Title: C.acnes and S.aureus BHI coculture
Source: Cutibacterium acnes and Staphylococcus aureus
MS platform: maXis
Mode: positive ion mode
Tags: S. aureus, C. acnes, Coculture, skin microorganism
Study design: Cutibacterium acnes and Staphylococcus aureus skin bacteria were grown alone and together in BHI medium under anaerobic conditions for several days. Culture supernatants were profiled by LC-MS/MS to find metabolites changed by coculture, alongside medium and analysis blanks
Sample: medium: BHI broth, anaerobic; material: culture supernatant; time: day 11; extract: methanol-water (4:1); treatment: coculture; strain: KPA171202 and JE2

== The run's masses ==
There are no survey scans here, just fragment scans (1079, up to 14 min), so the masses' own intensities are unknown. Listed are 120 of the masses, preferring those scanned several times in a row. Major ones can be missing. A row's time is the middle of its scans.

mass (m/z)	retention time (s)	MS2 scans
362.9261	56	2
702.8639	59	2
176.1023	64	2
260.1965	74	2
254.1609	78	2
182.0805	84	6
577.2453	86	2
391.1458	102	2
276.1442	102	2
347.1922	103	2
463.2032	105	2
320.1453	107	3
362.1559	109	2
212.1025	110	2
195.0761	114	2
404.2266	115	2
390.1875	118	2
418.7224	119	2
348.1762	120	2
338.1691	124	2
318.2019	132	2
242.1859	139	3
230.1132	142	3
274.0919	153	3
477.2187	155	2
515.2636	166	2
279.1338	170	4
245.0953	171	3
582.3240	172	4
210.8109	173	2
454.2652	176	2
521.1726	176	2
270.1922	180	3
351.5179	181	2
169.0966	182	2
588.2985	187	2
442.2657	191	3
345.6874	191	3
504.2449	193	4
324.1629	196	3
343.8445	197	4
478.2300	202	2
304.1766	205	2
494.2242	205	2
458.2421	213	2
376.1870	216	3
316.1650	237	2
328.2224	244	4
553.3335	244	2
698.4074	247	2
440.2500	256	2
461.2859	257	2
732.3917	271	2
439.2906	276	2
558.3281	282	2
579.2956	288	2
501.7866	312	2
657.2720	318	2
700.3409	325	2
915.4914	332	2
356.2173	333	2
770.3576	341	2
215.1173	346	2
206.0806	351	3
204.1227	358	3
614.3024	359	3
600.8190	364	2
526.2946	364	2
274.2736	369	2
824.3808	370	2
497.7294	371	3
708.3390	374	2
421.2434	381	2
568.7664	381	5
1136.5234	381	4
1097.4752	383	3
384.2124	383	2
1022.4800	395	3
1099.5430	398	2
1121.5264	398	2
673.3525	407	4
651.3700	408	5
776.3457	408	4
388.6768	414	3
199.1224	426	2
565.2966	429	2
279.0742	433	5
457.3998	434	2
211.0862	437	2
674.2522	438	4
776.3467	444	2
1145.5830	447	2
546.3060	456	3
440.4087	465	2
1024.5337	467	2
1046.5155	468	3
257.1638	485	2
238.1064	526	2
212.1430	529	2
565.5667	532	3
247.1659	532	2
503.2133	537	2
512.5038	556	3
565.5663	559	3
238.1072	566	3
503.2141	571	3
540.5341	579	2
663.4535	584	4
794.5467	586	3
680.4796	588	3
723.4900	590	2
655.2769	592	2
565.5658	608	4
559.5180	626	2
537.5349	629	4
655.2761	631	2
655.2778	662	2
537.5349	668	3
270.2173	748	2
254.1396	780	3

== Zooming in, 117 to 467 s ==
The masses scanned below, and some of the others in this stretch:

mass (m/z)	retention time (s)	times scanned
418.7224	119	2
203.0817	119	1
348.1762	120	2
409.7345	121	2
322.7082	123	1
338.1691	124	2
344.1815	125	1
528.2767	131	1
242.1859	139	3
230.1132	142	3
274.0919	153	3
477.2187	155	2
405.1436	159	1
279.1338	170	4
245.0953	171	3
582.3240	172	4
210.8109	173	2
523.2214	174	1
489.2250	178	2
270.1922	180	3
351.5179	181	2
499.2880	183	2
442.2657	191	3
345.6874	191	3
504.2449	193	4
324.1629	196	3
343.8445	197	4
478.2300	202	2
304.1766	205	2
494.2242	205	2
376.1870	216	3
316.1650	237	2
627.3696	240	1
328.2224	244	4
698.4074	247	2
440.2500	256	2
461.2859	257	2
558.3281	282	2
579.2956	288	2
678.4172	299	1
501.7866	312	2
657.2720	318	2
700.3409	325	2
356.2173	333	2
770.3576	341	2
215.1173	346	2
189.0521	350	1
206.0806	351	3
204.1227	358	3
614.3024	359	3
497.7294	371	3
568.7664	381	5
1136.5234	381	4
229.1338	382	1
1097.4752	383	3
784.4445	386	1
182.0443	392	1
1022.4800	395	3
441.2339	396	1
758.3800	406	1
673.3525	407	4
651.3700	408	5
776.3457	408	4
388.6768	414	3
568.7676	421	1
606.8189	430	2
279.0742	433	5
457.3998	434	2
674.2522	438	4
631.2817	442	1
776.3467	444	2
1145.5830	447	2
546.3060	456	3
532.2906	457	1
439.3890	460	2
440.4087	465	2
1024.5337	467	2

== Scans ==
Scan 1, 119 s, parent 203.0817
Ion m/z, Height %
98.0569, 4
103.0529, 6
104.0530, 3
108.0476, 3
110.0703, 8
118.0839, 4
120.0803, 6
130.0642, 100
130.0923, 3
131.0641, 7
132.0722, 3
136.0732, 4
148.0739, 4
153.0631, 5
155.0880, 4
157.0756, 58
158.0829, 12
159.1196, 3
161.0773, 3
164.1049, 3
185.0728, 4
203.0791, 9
Ion C11H11N2O2+, likely [M+H]+ of C11H10N2O2; structure open. This scan alone may not settle the call. Estimated probability 0.78.
Fragment ions:
- 103.0529 C8H7+ (C3H4N2O2 lost)
- 120.0803 C8H10N+ (C3HNO2 lost)
- 130.0642 C9H8N+ (C2H3NO2 lost)
- 157.0756 C10H9N2+ (CH2O2 lost)
- 158.0829 C10H10N2+•
- 203.0791 precursor

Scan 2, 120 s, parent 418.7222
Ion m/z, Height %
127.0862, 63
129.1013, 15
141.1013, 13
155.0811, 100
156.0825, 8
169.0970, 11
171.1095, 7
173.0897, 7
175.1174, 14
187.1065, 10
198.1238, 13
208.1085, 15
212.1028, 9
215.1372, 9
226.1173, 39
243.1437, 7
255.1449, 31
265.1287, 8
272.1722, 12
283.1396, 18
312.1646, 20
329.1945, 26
Fragments with one fitting formula: 155.0811 C7H11N2O2+, 127.0862 C6H11N2O+. No formula scored well. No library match.

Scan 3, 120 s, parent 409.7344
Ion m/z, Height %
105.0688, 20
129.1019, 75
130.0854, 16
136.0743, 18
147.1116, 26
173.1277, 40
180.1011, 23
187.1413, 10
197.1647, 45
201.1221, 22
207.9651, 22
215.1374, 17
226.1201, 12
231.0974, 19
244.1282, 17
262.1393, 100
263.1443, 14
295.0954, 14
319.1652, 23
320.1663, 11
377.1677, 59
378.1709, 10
Fragments with one fitting formula: 173.1277 C8H17N2O2+, 147.1116 C6H15N2O2+, 129.1019 C6H13N2O+, 105.0688 C8H9+. No formula scored well. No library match.

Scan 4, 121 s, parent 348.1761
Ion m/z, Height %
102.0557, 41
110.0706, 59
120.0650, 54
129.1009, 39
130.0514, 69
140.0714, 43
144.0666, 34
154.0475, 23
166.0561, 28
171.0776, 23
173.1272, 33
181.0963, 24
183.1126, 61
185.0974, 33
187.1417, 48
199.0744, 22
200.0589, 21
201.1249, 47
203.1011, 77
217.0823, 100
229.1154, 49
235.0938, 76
Ion C14H26N3O7+, likely [M+H]+ of C14H25N3O7; structure open. Estimated probability 0.95.
Fragment ions:
- 110.0706 C5H8N3+
- 120.0650 C4H10NO3+
- 129.1009 C6H13N2O+
- 130.0514 C8H6N2+•
- 144.0666 C9H8N2+•
- 171.0776 C10H9N3+•
- 173.1272 C8H17N2O2+ (C6H9NO5 lost)
- 181.0963 C9H13N2O2+ (C5H13NO5 lost)
- 183.1126 C9H15N2O2+ (C5H11NO5 lost)
- 199.0744 C13H11O2+
- 201.1249 C12H15N3+•
- 203.1011 C8H15N2O4+ (C6H11NO3 lost)
- 235.0938 C11H13N3O3+•

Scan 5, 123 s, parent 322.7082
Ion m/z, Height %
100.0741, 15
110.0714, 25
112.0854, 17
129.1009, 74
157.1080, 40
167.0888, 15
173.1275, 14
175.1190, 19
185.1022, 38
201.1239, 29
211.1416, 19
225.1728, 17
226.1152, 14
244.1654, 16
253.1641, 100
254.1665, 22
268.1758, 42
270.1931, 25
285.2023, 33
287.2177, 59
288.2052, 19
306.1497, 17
No formula scored well. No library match.

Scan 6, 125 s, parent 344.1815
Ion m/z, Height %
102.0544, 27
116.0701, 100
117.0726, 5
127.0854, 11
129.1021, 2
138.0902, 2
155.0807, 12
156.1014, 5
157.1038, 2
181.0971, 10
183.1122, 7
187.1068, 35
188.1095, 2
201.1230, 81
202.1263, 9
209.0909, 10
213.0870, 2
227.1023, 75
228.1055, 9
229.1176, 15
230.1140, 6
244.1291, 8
Ion C15H26N3O6+, likely [M+H]+ of C15H25N3O6; structure open. Estimated probability 0.70.
Fragment ions:
- 102.0544 C4H8NO2+
- 116.0701 C5H10NO2+
- 127.0854 C6H11N2O+
- 155.0807 C7H11N2O2+ (C8H15NO4 lost)
- 156.1014 C8H14NO2+ (C7H12N2O4 lost)
- 181.0971 C9H13N2O2+ (C6H13NO4 lost)
- 183.1122 C9H15N2O2+ (C6H11NO4 lost)
- 187.1068 C8H15N2O3+ (C7H11NO3 lost)
- 201.1230 C9H17N2O3+ (C6H9NO3 lost)
- 209.0909 C10H13N2O3+ (C5H13NO3 lost)
- 227.1023 C10H15N2O4+ (C5H11NO2 lost)
- 229.1176 C10H17N2O4+ (C5H9NO2 lost)

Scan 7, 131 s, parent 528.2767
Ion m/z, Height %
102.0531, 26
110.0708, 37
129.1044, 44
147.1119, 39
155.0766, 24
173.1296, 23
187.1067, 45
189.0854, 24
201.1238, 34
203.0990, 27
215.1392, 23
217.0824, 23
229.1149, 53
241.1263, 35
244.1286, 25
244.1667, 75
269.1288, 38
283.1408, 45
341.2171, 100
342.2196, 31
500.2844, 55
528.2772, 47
Fragments with one fitting formula: 147.1119 C6H15N2O2+, 110.0708 C5H8N3+. No formula scored well. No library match.

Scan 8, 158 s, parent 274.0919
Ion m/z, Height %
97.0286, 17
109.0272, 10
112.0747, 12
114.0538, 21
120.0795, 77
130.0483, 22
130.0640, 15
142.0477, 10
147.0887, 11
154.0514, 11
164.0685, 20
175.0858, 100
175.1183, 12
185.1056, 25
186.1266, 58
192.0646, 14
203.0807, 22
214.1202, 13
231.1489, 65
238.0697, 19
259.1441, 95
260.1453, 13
Tentative composition C11H16NO7+. This scan alone may not settle the call. Some main peaks are unassigned, so the spectrum may be mixed.

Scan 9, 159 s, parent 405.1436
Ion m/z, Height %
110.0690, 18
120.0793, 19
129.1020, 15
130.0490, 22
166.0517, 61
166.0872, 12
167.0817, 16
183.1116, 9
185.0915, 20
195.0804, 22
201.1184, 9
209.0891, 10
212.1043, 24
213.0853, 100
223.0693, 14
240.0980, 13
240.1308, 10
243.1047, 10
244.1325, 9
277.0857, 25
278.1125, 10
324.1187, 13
Fragments with one fitting formula: 130.0490 C5H8NO3+, 129.1020 C6H13N2O+. No formula scored well. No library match.

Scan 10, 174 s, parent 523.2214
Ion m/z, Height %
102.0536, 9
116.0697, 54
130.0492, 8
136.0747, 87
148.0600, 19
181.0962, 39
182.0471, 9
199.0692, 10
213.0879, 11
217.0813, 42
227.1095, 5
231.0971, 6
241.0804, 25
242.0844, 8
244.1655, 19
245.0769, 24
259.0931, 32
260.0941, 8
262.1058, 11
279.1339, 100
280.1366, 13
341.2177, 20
Fragments with one fitting formula: 148.0600 C5H10NO4+, 130.0492 C5H8NO3+, 116.0697 C5H10NO2+. Tentative formulas, best first: C18H36N4NaO12+ 0.10. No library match.

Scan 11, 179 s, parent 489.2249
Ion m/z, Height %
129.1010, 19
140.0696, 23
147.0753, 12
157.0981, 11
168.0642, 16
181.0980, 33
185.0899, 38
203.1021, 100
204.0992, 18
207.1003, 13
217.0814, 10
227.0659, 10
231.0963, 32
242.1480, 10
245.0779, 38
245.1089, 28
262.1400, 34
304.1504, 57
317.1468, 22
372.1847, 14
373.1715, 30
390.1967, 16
Fragments with one fitting formula: 147.0753 C5H11N2O3+. No formula scored well. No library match.

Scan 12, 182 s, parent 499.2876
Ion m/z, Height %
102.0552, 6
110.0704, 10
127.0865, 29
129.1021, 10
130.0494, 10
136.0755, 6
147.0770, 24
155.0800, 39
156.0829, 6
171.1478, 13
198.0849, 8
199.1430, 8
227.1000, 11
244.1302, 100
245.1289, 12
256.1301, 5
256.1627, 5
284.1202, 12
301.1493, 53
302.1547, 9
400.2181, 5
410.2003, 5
Ion C22H39N6O7+, likely [M+H]+ of C22H38N6O7; structure open. Estimated probability 0.83. Likely class: Polypeptides.
Fragment ions:
- 102.0552 C4H8NO2+
- 110.0704 C5H8N3+
- 127.0865 C6H11N2O+
- 129.1021 C6H13N2O+
- 130.0494 C5H8NO3+
- 136.0755 C8H10NO+
- 155.0800 C7H11N2O2+
- 171.1478 C9H19N2O+
- 199.1430 C10H19N2O2+
- 227.1000 C8H13N5O3+•
- 284.1202 C10H16N6O4+•
- 301.1493 C12H21N4O5+ (C10H18N2O2 lost)
- 400.2181 C17H30N5O6+ (C5H9NO lost)
- 410.2003 C18H28N5O6+ (C4H11NO lost)
Possible structures for C22H38N6O7 [M+H]+ (probability):
- CC(C)C(N)C(=O)NC(C(=O)NCC(=O)N1CCCC1C(=O)NC(CCC(N)=O)C(=O)O)C(C)C (in silico) (0.17)
- other (0.83)

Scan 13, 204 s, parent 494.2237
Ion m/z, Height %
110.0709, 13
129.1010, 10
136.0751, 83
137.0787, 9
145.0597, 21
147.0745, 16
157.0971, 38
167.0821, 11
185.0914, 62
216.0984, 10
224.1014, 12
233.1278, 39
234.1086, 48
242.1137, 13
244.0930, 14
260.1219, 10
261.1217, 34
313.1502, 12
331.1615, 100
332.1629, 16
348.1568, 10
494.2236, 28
[M+H]+ of C22H31N5O8; a weak lead is CC(NC(=O)CNC(=O)C(CO)NC(=O)C1CCCN1C(=O)C(N)Cc1ccc(O)cc1)C(=O)O or something close to it. Estimated probability 0.69.
Fragment ions:
- 110.0709 C5H8N3+
- 129.1010 C6H13N2O+
- 136.0751 C8H10NO+
- 145.0597 C5H9N2O3+
- 157.0971 C7H13N2O2+
- 185.0914 C8H13N2O3+
- 224.1014 C10H14N3O3+
- 233.1278 C13H17N2O2+
- 242.1137 C12H18O5+•
- 244.0930 C11H16O6+•
- 260.1219 C10H18N3O5+
- 261.1217 C14H17N2O3+
- 313.1502 C13H21N4O5+ (C9H11NO3 lost)
- 494.2236 precursor

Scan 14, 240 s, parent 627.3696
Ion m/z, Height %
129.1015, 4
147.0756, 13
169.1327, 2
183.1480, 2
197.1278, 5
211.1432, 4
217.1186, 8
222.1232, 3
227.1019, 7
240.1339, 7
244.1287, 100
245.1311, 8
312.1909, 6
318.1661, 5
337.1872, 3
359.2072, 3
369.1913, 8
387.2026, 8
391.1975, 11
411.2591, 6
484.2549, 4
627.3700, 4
[M+H]+ of C29H50N6O9; a weak lead is CCC(C)C(NC(=O)C1CCCN1C(=O)C(N)C(C)C)C(=O)NC(C(=O)N1CCCC1C(=O)NC(C(=O)O)C(C)O)C(C)O or something close to it. Estimated probability 0.51.
Fragment ions:
- 129.1015 C6H13N2O+
- 147.0756 C5H11N2O3+
- 197.1278 C10H17N2O2+
- 217.1186 C10H13N6+
- 227.1019 C10H15N2O4+
- 240.1339 C11H18N3O3+
- 244.1287 C10H18N3O4+
- 312.1909 C15H26N3O4+
- 411.2591 C20H35N4O5+
- 627.3700 precursor
Possible structures for C29H50N6O9 [M+H]+ (probability):
- CCC(C)C(NC(=O)C1CCCN1C(=O)C(N)C(C)C)C(=O)NC(C(=O)N1CCCC1C(=O)NC(C(=O)O)C(C)O)C(C)O (0.20)
- other (0.80)

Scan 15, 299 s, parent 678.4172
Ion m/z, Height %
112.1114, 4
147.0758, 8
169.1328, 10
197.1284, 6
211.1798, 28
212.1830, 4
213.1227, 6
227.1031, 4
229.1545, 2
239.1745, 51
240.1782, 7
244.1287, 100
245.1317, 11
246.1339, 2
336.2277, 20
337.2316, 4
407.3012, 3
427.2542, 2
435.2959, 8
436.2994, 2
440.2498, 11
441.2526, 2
Tentative composition C33H56N7O8+. Estimated probability 0.56.
Fragment ions:
- 112.1114 C7H14N+
- 147.0758 C5H11N2O3+
- 169.1328 C9H17N2O+
- 197.1284 C10H17N2O2+
- 211.1798 C12H23N2O+
- 213.1227 C10H17N2O3+
- 239.1745 C13H23N2O2+
- 336.2277 C18H30N3O3+

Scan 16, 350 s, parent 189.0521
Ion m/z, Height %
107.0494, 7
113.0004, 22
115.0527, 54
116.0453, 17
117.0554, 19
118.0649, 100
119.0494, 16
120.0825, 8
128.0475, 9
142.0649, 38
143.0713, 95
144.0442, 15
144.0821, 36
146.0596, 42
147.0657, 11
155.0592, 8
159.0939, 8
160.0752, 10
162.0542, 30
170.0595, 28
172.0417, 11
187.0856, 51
Mass differences fit C2H2O3 to 115.0527. Fragments with one fitting formula: 107.0494 C7H7O+. No formula scored well. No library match.

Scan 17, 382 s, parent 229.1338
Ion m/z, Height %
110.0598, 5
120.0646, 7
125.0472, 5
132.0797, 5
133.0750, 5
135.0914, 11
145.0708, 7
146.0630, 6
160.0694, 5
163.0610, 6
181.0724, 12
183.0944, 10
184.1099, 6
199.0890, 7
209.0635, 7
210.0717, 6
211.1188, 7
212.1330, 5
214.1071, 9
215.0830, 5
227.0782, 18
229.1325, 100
Tentative composition C14H17N2O+. This scan alone may not settle the call.

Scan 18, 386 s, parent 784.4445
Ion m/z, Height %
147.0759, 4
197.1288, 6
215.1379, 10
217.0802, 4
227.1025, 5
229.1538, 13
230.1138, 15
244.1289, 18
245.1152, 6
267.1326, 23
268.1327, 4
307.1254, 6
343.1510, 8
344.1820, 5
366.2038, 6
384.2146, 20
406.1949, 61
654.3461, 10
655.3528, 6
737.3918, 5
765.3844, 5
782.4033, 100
Ion C36H62N7O12+, likely [2M+NH4]+ of C18H29N3O6; structure open. Another ion of the same compound would help confirm this. Estimated probability 0.88.
Fragment ions:
- 147.0759 C5H11N2O3+
- 215.1379 C10H19N2O3+
- 217.0802 C8H13N2O5+
- 229.1538 C11H21N2O3+
- 230.1138 C10H12N7+
- 245.1152 C15H17O3+
- 267.1326 C13H19N2O4+
- 268.1327 C17H18NO2+
- 344.1820 C16H22N7O2+
- 366.2038 C23H28NO3+
- 384.2146 C23H30NO4+
- 406.1949 C20H28N3O6+
- 655.3528 C31H51N4O11+ (C5H11N3O lost)

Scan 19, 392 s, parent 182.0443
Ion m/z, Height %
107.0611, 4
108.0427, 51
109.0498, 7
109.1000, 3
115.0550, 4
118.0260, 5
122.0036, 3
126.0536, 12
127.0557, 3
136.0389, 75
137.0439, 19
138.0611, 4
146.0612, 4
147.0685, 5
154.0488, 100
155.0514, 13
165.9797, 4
Tentative composition C8H8NO4+. This spectrum alone may not be enough to confirm it. Estimated probability 0.81.
Fragment ions:
- 126.0536 C6H8NO2+ (C2O2 lost)
- 136.0389 C7H6NO2+ (CH2O2 lost)
- 154.0488 C7H8NO3+ (CO lost)

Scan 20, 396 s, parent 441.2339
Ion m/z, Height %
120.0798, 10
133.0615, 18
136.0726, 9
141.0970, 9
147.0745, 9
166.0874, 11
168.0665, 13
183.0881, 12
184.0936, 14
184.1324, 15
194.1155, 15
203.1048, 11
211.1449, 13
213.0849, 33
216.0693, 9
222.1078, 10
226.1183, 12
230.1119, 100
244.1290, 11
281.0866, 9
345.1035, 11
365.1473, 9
Fragments with one fitting formula: 120.0798 C8H10N+. No formula scored well. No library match.

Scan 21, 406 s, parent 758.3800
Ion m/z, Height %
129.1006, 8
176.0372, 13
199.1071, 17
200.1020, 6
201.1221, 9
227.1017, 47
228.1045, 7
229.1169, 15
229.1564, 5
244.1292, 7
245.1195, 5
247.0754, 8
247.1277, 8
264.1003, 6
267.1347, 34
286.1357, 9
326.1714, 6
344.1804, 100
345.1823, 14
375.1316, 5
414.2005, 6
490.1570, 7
Tentative composition C37H53N6O11+. What was isolated is the M+1 isotope of that ion. Estimated probability 0.70.

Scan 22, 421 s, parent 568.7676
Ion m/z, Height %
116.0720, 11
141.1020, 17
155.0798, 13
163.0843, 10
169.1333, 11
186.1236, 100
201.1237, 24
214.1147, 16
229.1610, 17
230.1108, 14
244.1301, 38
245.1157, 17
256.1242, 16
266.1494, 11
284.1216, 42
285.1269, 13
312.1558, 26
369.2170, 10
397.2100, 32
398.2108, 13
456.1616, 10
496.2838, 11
Fragments with one fitting formula: 169.1333 C9H17N2O+, 141.1020 C7H13N2O+. No formula scored well. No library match.

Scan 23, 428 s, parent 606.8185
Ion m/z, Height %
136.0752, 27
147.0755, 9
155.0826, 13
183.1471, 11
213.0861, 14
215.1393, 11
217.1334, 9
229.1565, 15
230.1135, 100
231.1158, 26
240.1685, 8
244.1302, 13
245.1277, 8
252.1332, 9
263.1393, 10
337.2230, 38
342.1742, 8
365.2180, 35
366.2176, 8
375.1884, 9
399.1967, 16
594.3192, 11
Fragments with one fitting formula: 147.0755 C5H11N2O3+, 136.0752 C8H10NO+. No formula scored well. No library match.

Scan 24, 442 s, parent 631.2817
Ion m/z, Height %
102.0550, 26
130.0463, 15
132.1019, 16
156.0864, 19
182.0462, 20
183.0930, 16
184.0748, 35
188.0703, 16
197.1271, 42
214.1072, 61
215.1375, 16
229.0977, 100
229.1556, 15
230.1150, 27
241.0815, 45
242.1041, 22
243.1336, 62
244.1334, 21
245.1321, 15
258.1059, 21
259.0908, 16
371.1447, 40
Fragments with one fitting formula: 132.1019 C6H14NO2+, 102.0550 C4H8NO2+. No formula scored well. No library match.

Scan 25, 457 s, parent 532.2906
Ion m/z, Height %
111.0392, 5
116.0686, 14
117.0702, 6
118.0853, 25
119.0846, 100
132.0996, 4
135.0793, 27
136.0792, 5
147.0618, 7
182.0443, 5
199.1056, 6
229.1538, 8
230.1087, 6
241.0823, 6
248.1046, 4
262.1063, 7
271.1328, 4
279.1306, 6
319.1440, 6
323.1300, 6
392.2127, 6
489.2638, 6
Fragments with one fitting formula: 119.0846 C9H11+, 118.0853 C5H12NO2+. No formula scored well. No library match.

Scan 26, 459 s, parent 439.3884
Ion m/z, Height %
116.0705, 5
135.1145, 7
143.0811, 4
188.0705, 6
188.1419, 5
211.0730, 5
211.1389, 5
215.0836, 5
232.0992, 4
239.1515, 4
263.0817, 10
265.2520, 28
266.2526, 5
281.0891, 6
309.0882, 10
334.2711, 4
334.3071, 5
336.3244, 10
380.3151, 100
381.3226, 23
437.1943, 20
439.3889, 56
Mass differences fit C3H9N to 380.3151. Tentative formulas, best first: C26H51N2O3+ 0.51. Top candidate: [M+H]+ of C26H50N2O3. Under C26H51N2O3+: assigned ions: 380.3151 C23H42NO3+, 336.3244 C22H42NO+, 265.2520 C18H33O+, 188.1419 C13H18N+, 143.0811 C6H11N2O2+, 116.0705 C5H10NO2+. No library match.

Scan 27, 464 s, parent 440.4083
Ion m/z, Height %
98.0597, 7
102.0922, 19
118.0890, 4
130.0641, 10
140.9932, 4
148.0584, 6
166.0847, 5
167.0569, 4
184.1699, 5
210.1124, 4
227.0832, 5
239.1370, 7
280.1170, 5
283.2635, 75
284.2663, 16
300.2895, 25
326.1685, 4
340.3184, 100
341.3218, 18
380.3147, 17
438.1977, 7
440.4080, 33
Tentative composition C27H54NO3+. This scan alone may not settle the call.

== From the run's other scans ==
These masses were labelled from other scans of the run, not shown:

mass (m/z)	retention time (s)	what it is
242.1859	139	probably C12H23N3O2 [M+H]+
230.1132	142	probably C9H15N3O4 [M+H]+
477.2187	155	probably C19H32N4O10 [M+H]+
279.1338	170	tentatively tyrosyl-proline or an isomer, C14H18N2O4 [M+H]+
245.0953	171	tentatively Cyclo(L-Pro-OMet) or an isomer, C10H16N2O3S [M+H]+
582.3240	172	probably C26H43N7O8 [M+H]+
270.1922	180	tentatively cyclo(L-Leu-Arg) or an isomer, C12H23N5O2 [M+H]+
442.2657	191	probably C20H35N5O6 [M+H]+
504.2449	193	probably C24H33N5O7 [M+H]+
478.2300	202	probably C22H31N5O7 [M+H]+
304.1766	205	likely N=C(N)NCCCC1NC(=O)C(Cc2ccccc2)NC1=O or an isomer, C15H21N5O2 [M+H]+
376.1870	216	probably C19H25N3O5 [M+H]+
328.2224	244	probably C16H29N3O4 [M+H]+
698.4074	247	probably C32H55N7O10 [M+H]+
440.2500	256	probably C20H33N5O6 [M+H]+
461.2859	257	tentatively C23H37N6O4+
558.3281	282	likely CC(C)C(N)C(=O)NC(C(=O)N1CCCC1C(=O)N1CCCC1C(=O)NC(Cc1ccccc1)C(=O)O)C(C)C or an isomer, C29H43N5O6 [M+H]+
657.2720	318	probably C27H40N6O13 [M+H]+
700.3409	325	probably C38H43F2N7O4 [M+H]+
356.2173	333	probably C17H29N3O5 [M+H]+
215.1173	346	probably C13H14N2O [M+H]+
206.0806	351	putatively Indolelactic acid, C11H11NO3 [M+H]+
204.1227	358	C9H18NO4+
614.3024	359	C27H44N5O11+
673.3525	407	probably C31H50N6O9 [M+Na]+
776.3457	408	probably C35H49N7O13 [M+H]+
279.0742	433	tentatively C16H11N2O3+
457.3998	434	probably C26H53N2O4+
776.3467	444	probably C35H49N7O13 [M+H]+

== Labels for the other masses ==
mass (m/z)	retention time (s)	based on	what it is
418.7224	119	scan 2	not assigned
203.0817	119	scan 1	probably C11H10N2O2 [M+H]+
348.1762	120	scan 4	probably C14H25N3O7 [M+H]+
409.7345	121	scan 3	not assigned
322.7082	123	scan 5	not assigned
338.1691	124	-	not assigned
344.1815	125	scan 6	probably C15H25N3O6 [M+H]+
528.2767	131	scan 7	not assigned
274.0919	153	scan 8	tentatively C11H16NO7+ (the spectrum may be mixed)
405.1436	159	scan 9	not assigned
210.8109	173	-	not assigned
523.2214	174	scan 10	not assigned
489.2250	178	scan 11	not assigned
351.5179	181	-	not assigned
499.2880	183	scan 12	probably C22H38N6O7 [M+H]+
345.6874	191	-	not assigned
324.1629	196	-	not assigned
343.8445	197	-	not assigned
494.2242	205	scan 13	tentatively CC(NC(=O)CNC(=O)C(CO)NC(=O)C1CCCN1C(=O)C(N)Cc1ccc(O)cc1)C(=O)O or an isomer, C22H31N5O8 [M+H]+
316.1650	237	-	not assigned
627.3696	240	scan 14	tentatively CCC(C)C(NC(=O)C1CCCN1C(=O)C(N)C(C)C)C(=O)NC(C(=O)N1CCCC1C(=O)NC(C(=O)O)C(C)O)C(C)O or an isomer, C29H50N6O9 [M+H]+
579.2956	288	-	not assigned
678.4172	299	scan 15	tentatively C33H56N7O8+
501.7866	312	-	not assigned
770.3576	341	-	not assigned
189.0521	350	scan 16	not assigned
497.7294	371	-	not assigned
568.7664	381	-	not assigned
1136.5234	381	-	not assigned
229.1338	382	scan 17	tentatively C14H17N2O+
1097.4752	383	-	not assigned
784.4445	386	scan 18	probably C18H29N3O6 [2M+NH4]+
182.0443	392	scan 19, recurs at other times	tentatively C8H8NO4+ (perhaps background, or a peak's tail)
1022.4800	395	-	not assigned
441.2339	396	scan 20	not assigned
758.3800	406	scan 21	perhaps an isotope peak of C37H53N6O11+
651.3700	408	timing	probably [M+H]+ of the molecule that gives 673.3525 (C31H50N6O9)
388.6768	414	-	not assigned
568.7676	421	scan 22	not assigned
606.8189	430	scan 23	not assigned
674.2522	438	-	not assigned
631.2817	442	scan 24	not assigned
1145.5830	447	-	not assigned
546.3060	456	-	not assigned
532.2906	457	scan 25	not assigned
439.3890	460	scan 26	not assigned
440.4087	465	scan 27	tentatively C27H54NO3+
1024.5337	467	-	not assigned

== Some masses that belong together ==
- At 407 s, 2 masses probably come from one molecule, C31H50N6O9: 673.3525 [M+Na]+ and 651.3700 [M+H]+.